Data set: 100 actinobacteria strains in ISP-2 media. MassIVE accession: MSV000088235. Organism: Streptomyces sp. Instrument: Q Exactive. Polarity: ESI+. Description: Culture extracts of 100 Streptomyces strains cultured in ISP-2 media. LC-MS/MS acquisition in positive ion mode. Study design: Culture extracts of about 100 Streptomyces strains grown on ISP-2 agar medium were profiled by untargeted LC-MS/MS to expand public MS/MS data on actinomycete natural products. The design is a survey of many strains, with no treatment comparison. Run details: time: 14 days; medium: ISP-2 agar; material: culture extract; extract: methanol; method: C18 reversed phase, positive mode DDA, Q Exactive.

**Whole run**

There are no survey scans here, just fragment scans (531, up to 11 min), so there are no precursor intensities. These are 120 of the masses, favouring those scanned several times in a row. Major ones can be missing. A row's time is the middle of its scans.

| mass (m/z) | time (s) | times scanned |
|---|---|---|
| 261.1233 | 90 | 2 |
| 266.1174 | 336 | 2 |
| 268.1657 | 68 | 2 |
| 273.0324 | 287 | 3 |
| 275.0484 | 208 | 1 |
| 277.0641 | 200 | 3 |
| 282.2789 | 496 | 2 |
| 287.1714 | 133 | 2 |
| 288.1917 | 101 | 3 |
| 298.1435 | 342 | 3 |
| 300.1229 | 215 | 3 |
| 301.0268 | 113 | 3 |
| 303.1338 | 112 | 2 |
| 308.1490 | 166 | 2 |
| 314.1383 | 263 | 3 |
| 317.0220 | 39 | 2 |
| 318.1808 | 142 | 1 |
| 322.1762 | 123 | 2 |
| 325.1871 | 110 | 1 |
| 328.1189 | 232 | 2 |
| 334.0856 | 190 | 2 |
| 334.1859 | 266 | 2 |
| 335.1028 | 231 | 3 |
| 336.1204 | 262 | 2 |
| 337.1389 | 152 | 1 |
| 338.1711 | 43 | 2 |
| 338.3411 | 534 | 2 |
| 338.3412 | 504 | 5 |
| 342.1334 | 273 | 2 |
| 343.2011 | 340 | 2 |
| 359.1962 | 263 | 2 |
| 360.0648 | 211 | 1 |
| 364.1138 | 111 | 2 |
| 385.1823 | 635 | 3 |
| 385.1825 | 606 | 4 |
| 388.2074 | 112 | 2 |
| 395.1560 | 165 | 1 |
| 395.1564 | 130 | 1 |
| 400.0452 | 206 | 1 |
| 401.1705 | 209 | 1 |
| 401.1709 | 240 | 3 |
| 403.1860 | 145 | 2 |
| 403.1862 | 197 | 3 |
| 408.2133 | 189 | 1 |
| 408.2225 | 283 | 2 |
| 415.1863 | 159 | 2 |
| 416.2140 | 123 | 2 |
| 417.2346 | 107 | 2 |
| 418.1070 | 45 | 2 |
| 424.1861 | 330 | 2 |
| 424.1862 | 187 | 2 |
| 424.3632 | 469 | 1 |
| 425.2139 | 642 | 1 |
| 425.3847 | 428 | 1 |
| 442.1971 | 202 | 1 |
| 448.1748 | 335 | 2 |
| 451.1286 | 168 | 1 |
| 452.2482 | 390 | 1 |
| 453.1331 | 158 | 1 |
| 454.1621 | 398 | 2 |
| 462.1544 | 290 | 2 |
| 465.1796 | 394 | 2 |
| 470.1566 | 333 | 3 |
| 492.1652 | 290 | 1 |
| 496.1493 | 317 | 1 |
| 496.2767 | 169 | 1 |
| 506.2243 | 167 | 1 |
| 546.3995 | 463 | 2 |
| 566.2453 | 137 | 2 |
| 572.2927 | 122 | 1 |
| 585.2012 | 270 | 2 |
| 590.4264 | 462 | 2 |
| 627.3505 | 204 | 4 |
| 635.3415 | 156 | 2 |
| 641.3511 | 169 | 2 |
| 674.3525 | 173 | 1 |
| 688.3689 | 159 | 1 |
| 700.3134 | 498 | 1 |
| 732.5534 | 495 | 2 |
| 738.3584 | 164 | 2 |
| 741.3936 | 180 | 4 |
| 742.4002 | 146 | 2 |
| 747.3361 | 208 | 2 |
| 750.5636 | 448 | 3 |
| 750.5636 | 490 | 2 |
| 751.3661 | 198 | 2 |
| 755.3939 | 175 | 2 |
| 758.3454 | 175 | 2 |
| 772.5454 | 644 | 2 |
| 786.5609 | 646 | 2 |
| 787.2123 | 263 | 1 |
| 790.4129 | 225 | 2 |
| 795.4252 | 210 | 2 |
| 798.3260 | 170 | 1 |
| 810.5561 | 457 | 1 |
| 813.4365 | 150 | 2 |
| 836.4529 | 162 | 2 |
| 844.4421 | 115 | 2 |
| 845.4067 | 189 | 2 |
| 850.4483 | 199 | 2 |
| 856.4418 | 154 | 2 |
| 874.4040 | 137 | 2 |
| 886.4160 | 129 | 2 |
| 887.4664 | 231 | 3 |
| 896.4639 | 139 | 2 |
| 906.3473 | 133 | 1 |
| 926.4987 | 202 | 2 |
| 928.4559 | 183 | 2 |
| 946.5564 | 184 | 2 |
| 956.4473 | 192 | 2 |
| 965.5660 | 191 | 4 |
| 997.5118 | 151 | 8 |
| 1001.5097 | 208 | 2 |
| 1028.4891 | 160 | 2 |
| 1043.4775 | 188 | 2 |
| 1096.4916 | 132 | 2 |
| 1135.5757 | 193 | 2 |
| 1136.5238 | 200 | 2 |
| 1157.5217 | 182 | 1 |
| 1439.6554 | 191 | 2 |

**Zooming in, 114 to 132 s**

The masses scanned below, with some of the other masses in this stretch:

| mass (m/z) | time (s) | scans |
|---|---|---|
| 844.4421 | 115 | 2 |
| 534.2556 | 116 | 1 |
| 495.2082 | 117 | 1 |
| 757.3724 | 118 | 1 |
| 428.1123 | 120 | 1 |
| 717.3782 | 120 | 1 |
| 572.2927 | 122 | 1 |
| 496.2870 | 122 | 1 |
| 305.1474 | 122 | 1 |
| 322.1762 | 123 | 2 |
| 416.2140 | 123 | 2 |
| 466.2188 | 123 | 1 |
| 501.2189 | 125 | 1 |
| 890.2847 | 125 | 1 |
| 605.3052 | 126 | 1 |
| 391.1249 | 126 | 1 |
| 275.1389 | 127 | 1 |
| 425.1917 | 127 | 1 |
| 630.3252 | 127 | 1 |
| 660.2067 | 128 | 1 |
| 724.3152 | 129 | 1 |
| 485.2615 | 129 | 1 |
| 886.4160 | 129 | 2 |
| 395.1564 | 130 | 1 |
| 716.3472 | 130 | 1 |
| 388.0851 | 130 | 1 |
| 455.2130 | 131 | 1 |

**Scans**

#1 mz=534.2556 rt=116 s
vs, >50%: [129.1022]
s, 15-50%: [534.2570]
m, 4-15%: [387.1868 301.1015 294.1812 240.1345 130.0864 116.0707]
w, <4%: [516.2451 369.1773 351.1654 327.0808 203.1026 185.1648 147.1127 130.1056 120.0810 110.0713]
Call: Likely formula C25H35N5O8 ([M+H]+, ion C25H36N5O8+). Estimated probability 0.82.
Candidates, with the chance of each:
- NCCCCC(NC(=O)C(CCC(=O)O)NC(=O)C1CCC(=O)N1)C(=O)NC(Cc1ccccc1)C(=O)O as [M+H]+ (in silico) (9%)
- NCCCCC(NC(=O)C(CCC(=O)O)NC(=O)C(N)CCC(=O)O)C(=O)NC(Cc1ccccc1)C(=O)O as [M+H-H2O]+ (in silico) (3%)
- something else (88%)
Assigned peaks:
- 116.0707: C5H10NO2+
- 129.1022: C6H13N2O+
- 130.0864: C6H12NO2+
- 240.1345: C11H18N3O3+
- 294.1812: C15H24N3O3+
- 387.1868: C16H27N4O7+
- 534.2570: C25H36N5O8+ precursor

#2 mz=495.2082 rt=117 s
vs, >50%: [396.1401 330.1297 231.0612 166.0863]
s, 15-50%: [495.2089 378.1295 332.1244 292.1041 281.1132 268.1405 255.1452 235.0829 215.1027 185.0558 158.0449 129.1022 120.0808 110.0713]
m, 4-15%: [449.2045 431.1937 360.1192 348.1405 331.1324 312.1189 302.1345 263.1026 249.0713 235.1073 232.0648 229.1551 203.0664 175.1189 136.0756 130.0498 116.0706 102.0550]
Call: Likely formula C22H30N4O9 ([M+H]+, ion C22H31N4O9+). Estimated probability 0.99.
Candidates for C22H30N4O9 [M+H]+, with the chance of each:
- CC(C)C(N)C(=O)NC(CC(=O)O)C(=O)NC(CC(=O)O)C(=O)NC(Cc1ccccc1)C(=O)O (in silico) (16%)
- something else (84%)
Assigned peaks:
- 102.0550: C4H8NO2+
- 110.0713: C5H8N3+
- 116.0706: C5H10NO2+
- 120.0808: C8H10N+
- 129.1022: C6H13N2O+
- 130.0498: C5H8NO3+
- 136.0756: C8H10NO+
- 158.0449: C6H8NO4+
- 166.0863: C9H12NO2+
- 175.1189: C6H15N4O2+
- 185.0558: C7H9N2O4+
- 203.0664: C7H11N2O5+
- 215.1027: C9H15N2O4+
- 229.1551: C11H21N2O3+
- 231.0612: C8H11N2O6+
- 235.0829: C10H11N4O3+
- 235.1073: C12H15N2O3+
- 249.0713: C8H13N2O7+
- 263.1026: C13H15N2O4+
- 268.1405: C10H22NO7+
- 281.1132: C13H17N2O5+
- 292.1041: C11H18NO8+
- 302.1345: C12H20N3O6+
- 312.1189: C13H18N3O6+
- 330.1297: C13H20N3O7+
- 332.1244: C16H18N3O5+
- 348.1405: C13H22N3O8+
- 360.1192: C17H18N3O6+
- 378.1295: C17H20N3O7+
- 396.1401: C17H22N3O8+ loss of C5H9NO
- 431.1937: C21H27N4O6+ loss of CH2O2 + H2O
- 449.2045: C21H29N4O7+ loss of CH2O2
- 495.2089: C22H31N4O9+ precursor

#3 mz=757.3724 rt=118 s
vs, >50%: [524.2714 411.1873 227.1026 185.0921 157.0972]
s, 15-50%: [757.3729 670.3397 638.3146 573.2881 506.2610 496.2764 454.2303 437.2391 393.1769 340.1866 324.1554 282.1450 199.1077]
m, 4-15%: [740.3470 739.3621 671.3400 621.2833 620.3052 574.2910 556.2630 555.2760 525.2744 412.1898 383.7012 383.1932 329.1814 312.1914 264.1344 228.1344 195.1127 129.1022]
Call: Likely formula C32H52N8O13 ([M+H]+, ion C32H53N8O13+). Estimated probability 0.97. Class: Polypeptides.
Assigned peaks:
- 129.1022: C6H13N2O+
- 157.0972: C7H13N2O2+
- 185.0921: C8H13N2O3+
- 195.1127: C10H15N2O2+
- 199.1077: C9H15N2O3+
- 227.1026: C10H15N2O4+
- 228.1344: C10H18N3O3+
- 264.1344: C13H18N3O3+
- 621.2833: C23H41N8O12+
- 638.3146: C28H44N7O10+
- 670.3397: C29H48N7O11+ loss of C3H5NO2
- 739.3621: C32H51N8O12+ loss of H2O
- 740.3470: C32H50N7O13+ loss of NH3
- 757.3729: C32H53N8O13+ precursor

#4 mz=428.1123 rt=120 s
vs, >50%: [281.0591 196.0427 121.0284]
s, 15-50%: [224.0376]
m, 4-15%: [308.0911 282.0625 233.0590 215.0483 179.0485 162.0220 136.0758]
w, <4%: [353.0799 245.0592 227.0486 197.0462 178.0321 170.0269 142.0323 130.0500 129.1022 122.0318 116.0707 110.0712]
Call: Candidate ion formulas, none certain: C17H22N3O8S+ 0.57. The first would be C17H21N3O8S as [M+H]+. Under C17H22N3O8S+: peaks explained: 308.0911 C10H18N3O6S+, 281.0591 C12H13N2O4S+, 224.0376 C10H10NO3S+, 196.0427 C9H10NO2S+, 162.0220 C5H8NO3S+, 136.0758 C8H10NO+, 121.0284 C7H5O2+. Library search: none.

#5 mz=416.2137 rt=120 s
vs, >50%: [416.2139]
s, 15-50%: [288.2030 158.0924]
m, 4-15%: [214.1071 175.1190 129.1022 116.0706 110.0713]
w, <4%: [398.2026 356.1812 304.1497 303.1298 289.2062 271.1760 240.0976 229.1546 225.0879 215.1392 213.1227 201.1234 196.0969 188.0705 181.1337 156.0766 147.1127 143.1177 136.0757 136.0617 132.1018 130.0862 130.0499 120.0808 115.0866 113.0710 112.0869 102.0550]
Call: Likely formula C17H29N5O7 ([M+H]+, ion C17H30N5O7+). Estimated probability 0.93.
Assigned peaks:
- 102.0550: C4H8NO2+
- 110.0713: C5H8N3+
- 112.0869: C5H10N3+
- 113.0710: C5H9N2O+
- 115.0866: C5H11N2O+
- 116.0706: C5H10NO2+
- 120.0808: C8H10N+
- 129.1022: C6H13N2O+
- 130.0862: C6H12NO2+
- 132.1018: C6H14NO2+
- 136.0617: C5H6N5+
- 136.0757: C8H10NO+
- 147.1127: C6H15N2O2+
- 156.0766: C6H10N3O2+
- 158.0924: C6H12N3O2+
- 175.1190: C6H15N4O2+
- 196.0969: C10H14NO3+
- 201.1234: C9H17N2O3+
- 214.1071: C10H16NO4+
- 288.2030: C12H26N5O3+
- 303.1298: C11H19N4O6+
- 356.1812: C16H26N3O6+ loss of CH4N2O
- 416.2139: C17H30N5O7+ precursor

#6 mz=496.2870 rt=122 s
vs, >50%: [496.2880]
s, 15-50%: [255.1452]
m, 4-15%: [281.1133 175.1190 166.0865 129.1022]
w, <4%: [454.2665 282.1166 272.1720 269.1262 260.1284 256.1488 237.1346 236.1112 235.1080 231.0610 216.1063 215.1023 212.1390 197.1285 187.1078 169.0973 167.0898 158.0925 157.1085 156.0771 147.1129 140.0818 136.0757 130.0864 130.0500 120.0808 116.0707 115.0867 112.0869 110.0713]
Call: Likely formula C22H37N7O6 ([M+H]+, ion C22H38N7O6+). Estimated probability 0.97. Class: Polypeptides.
Assigned peaks:
- 110.0713: C5H8N3+
- 112.0869: C5H10N3+
- 115.0867: C5H11N2O+
- 116.0707: C5H10NO2+
- 120.0808: C8H10N+
- 129.1022: C6H13N2O+
- 130.0500: C5H8NO3+
- 130.0864: C6H12NO2+
- 140.0818: C6H10N3O+
- 156.0771: C6H10N3O2+
- 158.0925: C6H12N3O2+
- 166.0865: C9H12NO2+
- 169.0973: C8H13N2O2+
- 175.1190: C6H15N4O2+
- 187.1078: C8H15N2O3+
- 197.1285: C10H17N2O2+
- 212.1390: C10H18N3O2+
- 215.1023: C9H15N2O4+
- 231.0610: C8H11N2O6+
- 235.1080: C12H15N2O3+
- 255.1452: C11H19N4O3+
- 260.1284: C15H18NO3+
- 272.1720: C11H22N5O3+
- 281.1133: C13H17N2O5+
- 454.2665: C21H36N5O6+ loss of CH2N2
- 496.2880: C22H38N7O6+ precursor

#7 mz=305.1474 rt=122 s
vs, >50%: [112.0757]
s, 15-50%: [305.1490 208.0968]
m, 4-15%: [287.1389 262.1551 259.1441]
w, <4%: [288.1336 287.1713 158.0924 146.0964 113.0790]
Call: Likely formula C16H20N2O4 ([M+H]+, ion C16H21N2O4+). Estimated probability 0.97. Class: Carboxylic acids and derivatives.
Candidates for C16H20N2O4 [M+H]+, with the chance of each:
- CC(=O)N1CCCC1C(=O)NC(Cc1ccccc1)C(=O)O (23%)
- CC(=O)NC(Cc1ccccc1)C(=O)N1CCCC1C(=O)O (4%)
- something else (73%)
Assigned peaks:
- 112.0757: C6H10NO+
- 208.0968: C11H14NO3+ loss of C5H7NO
- 259.1441: C15H19N2O2+ loss of CH2O2
- 287.1389: C16H19N2O3+ loss of H2O
- 305.1490: C16H21N2O4+ precursor

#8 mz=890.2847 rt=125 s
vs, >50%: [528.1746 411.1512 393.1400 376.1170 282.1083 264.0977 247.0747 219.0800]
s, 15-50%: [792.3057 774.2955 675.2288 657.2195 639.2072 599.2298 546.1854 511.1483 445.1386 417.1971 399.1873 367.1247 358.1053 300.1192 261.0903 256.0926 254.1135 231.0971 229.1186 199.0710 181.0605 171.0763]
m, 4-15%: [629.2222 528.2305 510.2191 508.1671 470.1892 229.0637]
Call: Mass differences fit H3PO4 to 792.3057. Small ions: 171.0763 C7H11N2O3+. No formula scored well. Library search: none.

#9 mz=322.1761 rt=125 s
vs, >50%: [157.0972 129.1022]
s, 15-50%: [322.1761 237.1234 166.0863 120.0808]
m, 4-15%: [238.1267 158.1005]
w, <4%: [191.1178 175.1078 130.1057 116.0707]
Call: Likely formula C16H23N3O4 ([M+H]+, ion C16H24N3O4+). Estimated probability 0.94.
Assigned peaks:
- 120.0808: C8H10N+
- 129.1022: C6H13N2O+
- 157.0972: C7H13N2O2+
- 166.0863: C9H12NO2+
- 237.1234: C12H17N2O3+ loss of C4H7NO
- 322.1761: C16H24N3O4+ precursor

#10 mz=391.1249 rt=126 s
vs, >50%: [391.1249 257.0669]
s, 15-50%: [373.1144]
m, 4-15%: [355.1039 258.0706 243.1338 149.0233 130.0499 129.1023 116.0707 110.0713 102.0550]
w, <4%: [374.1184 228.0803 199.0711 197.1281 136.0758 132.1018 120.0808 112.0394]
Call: Likely formula C17H18N4O7 ([M+H]+, ion C17H19N4O7+). Estimated probability 0.99. Class: Pteridines and derivatives.
Assigned peaks:
- 102.0550: C4H8NO2+
- 110.0713: C5H8N3+
- 116.0707: C5H10NO2+
- 129.1023: C6H13N2O+
- 130.0499: C5H8NO3+
- 149.0233: C8H5O3+
- 355.1039: C17H15N4O5+ loss of 2 H2O
- 373.1144: C17H17N4O6+ loss of H2O
- 391.1249: C17H19N4O7+ precursor

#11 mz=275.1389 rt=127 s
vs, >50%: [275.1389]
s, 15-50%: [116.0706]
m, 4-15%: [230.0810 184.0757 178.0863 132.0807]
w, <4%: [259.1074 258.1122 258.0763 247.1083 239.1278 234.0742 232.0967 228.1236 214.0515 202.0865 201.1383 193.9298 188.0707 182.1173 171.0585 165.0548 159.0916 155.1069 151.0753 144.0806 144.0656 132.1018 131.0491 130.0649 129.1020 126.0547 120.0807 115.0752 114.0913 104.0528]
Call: Best formula C15H18N2O3 as [M+H]+; not identified further.
Assigned peaks:
- 114.0913: C6H12NO+
- 115.0752: C6H11O2+
- 116.0706: C5H10NO2+
- 120.0807: C8H10N+
- 126.0547: C6H8NO2+
- 129.1020: C6H13N2O+
- 130.0649: C9H8N+
- 131.0491: C9H7O+
- 132.0807: C9H10N+
- 132.1018: C6H14NO2+
- 144.0656: C6H10NO3+
- 144.0806: C10H10N+
- 151.0753: C9H11O2+
- 155.1069: C9H15O2+
- 159.0916: C10H11N2+
- 165.0548: C9H9O3+
- 178.0863: C10H12NO2+ loss of C5H7NO
- 182.1173: C10H16NO2+ loss of C5H3NO
- 184.0757: C12H10NO+ loss of C3H9NO2
- 188.0707: C11H10NO2+ loss of C4H9NO
- 201.1383: C13H17N2+ loss of C2H2O3
- 202.0865: C12H12NO2+ loss of C3H7NO
- 230.0810: C13H12NO3+ loss of C2H7N
- 232.0967: C13H14NO3+ loss of C2H5N
- 247.1083: C13H15N2O3+ loss of C2H4
- 258.1122: C15H16NO3+ loss of NH3
- 259.1074: C14H15N2O3+ loss of CH4
- 275.1389: C15H19N2O3+ precursor

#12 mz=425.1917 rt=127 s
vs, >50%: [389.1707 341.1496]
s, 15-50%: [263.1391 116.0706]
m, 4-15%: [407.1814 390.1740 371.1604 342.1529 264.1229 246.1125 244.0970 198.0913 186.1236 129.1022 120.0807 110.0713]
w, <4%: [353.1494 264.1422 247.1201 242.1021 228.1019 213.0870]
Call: Likely formula C20H28N2O8 ([M+H]+, ion C20H29N2O8+). Estimated probability 0.98. Class: Carboxylic acids and derivatives.
Candidates for C20H28N2O8 [M+H]+, with the chance of each:
- O=C(CNC(Cc1ccccc1)C(=O)N1CCCC1C(=O)O)C(O)C(O)C(O)CO (in silico) (16%)
- O=C(O)C1CCCN1C(=O)C(Cc1ccccc1)NCC1(O)OC(CO)C(O)C1O (in silico) (3%)
- something else (81%)
Assigned peaks:
- 116.0706: C5H10NO2+
- 120.0807: C8H10N+
- 129.1022: C6H13N2O+
- 198.0913: C13H12NO+
- 244.0970: C14H14NO3+
- 246.1125: C14H16NO3+
- 263.1391: C14H19N2O3+
- 264.1229: C14H18NO4+
- 341.1496: C19H21N2O4+
- 371.1604: C20H23N2O5+ loss of 3 H2O
- 389.1707: C20H25N2O6+ loss of 2 H2O
- 407.1814: C20H27N2O7+ loss of H2O

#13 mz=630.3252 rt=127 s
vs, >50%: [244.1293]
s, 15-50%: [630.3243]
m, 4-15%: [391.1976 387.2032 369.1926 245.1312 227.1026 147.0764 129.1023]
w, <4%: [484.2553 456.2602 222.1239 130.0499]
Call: Likely formula C30H43N7O8 ([M+H]+, ion C30H44N7O8+). Estimated probability 0.94. Class: Polypeptides.
Candidates for C30H43N7O8 [M+H]+, with the chance of each:
- NCCCCC(NC(=O)C1CCC(=O)N1)C(=O)NC(Cc1ccccc1)C(=O)N1CCCC1C(=O)NC(CCC(N)=O)C(=O)O (in silico) (23%)
- something else (77%)
Assigned peaks:
- 129.1023: C6H13N2O+
- 147.0764: C5H11N2O3+
- 227.1026: C10H15N2O4+
- 391.1976: C19H27N4O5+
- 630.3243: C30H44N7O8+ precursor

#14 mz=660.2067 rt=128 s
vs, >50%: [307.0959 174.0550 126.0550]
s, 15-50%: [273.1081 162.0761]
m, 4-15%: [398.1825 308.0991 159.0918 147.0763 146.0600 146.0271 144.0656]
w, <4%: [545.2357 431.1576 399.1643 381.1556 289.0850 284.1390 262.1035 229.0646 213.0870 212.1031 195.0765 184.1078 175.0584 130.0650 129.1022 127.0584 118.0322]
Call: Small ions: 159.0918 C10H11N2+, 144.0656 C6H10NO3+, 126.0550 C6H8NO2+. No formula scored well. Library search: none.

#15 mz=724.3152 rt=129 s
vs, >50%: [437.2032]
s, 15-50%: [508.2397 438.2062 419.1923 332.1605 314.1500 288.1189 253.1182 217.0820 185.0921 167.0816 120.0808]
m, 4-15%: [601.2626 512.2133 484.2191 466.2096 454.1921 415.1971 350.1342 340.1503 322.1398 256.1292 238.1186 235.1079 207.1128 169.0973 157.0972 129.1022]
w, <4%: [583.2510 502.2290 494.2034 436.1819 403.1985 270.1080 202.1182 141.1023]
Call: Likely formula C31H45N7O13 ([M+H]+, ion C31H46N7O13+). Estimated probability 0.88. Class: Polypeptides.
Candidates for C31H45N7O13 [M+H]+, with the chance of each:
- CC(NC(=O)C(CCC(=O)O)NC(=O)C(N)CO)C(=O)N1CCCC1C(=O)NC(CO)C(=O)NC(Cc1ccccc1)C(=O)NC(CO)C(=O)O (in silico) (16%)
- CC(NC(=O)C(CO)NC(=O)C(N)CCC(=O)O)C(=O)N1CCCC1C(=O)NC(CO)C(=O)NC(Cc1ccccc1)C(=O)NC(CO)C(=O)O (in silico) (4%)
- something else (80%)
Assigned peaks:
- 120.0808: C8H10N+
- 129.1022: C6H13N2O+
- 157.0972: C7H13N2O2+
- 167.0816: C8H11N2O2+
- 169.0973: C8H13N2O2+
- 185.0921: C8H13N2O3+
- 207.1128: C11H15N2O2+
- 217.0820: C8H13N2O5+
- 235.1079: C12H15N2O3+
- 238.1186: C11H16N3O3+
- 253.1182: C12H17N2O4+
- 314.1500: C17H20N3O3+

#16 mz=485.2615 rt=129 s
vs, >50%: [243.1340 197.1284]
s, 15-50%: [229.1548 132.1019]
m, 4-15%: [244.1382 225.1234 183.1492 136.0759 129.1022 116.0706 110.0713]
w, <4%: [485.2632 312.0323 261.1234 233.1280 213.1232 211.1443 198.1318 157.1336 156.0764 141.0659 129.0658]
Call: Ion formula C22H37N4O8+; adduct and structure open. Estimated probability 0.98.
Assigned peaks:
- 110.0713: C5H8N3+
- 116.0706: C5H10NO2+
- 129.1022: C6H13N2O+
- 132.1019: C6H14NO2+
- 136.0759: C8H10NO+
- 183.1492: C10H19N2O+
- 197.1284: C10H17N2O2+
- 225.1234: C11H17N2O3+
- 229.1548: C11H21N2O3+
- 243.1340: C11H19N2O4+
- 485.2632: C22H37N4O8+ precursor

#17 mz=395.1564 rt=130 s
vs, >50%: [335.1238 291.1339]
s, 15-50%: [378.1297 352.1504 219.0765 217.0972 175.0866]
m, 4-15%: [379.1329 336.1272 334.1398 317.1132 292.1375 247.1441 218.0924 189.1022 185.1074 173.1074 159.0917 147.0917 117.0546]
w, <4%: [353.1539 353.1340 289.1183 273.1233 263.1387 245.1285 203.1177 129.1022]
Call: Ion formula C17H23N4O7+; adduct and structure open. Estimated probability 0.93.
Assigned peaks:
- 117.0546: C5H9O3+
- 147.0917: C9H11N2+
- 159.0917: C10H11N2+
- 173.1074: C11H13N2+
- 175.0866: C10H11N2O+
- 185.1074: C12H13N2+
- 189.1022: C11H13N2O+
- 217.0972: C12H13N2O2+
- 218.0924: C11H12N3O2+
- 219.0765: C11H11N2O3+
- 247.1441: C14H19N2O2+
- 291.1339: C15H19N2O4+
- 317.1132: C16H17N2O5+ loss of CH6N2O2
- 334.1398: C16H20N3O5+ loss of CH3NO2
- 335.1238: C16H19N2O6+ loss of CH4N2O
- 352.1504: C16H22N3O6+ loss of HNCO
- 378.1297: C17H20N3O7+ loss of NH3

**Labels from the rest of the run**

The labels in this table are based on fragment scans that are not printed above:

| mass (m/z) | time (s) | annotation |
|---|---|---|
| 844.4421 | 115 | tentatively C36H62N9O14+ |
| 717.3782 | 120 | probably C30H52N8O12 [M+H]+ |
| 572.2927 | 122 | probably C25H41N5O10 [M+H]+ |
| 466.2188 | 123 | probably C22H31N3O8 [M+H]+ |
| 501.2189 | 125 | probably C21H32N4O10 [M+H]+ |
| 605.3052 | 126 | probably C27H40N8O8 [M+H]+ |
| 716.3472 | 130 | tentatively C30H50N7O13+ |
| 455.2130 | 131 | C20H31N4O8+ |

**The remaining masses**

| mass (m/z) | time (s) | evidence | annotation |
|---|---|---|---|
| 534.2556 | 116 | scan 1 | probably C25H35N5O8 [M+H]+ |
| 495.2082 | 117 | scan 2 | probably C22H30N4O9 [M+H]+ |
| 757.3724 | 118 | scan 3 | probably C32H52N8O13 [M+H]+ |
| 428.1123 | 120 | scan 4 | unlabelled |
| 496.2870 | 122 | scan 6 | probably C22H37N7O6 [M+H]+ |
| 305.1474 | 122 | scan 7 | probably C16H20N2O4 [M+H]+ |
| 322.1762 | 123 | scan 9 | probably C16H23N3O4 [M+H]+ |
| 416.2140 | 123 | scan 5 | probably C17H29N5O7 [M+H]+ |
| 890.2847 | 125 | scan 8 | unlabelled |
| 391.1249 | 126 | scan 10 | probably C17H18N4O7 [M+H]+ |
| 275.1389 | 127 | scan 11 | probably C15H18N2O3 [M+H]+ |
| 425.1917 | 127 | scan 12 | probably C20H28N2O8 [M+H]+ |
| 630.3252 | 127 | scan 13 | probably C30H43N7O8 [M+H]+ |
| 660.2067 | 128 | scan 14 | unlabelled |
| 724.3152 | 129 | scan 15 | probably C31H45N7O13 [M+H]+ |
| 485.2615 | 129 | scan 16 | C22H37N4O8+ |
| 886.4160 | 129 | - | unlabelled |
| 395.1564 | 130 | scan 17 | C17H23N4O7+ |
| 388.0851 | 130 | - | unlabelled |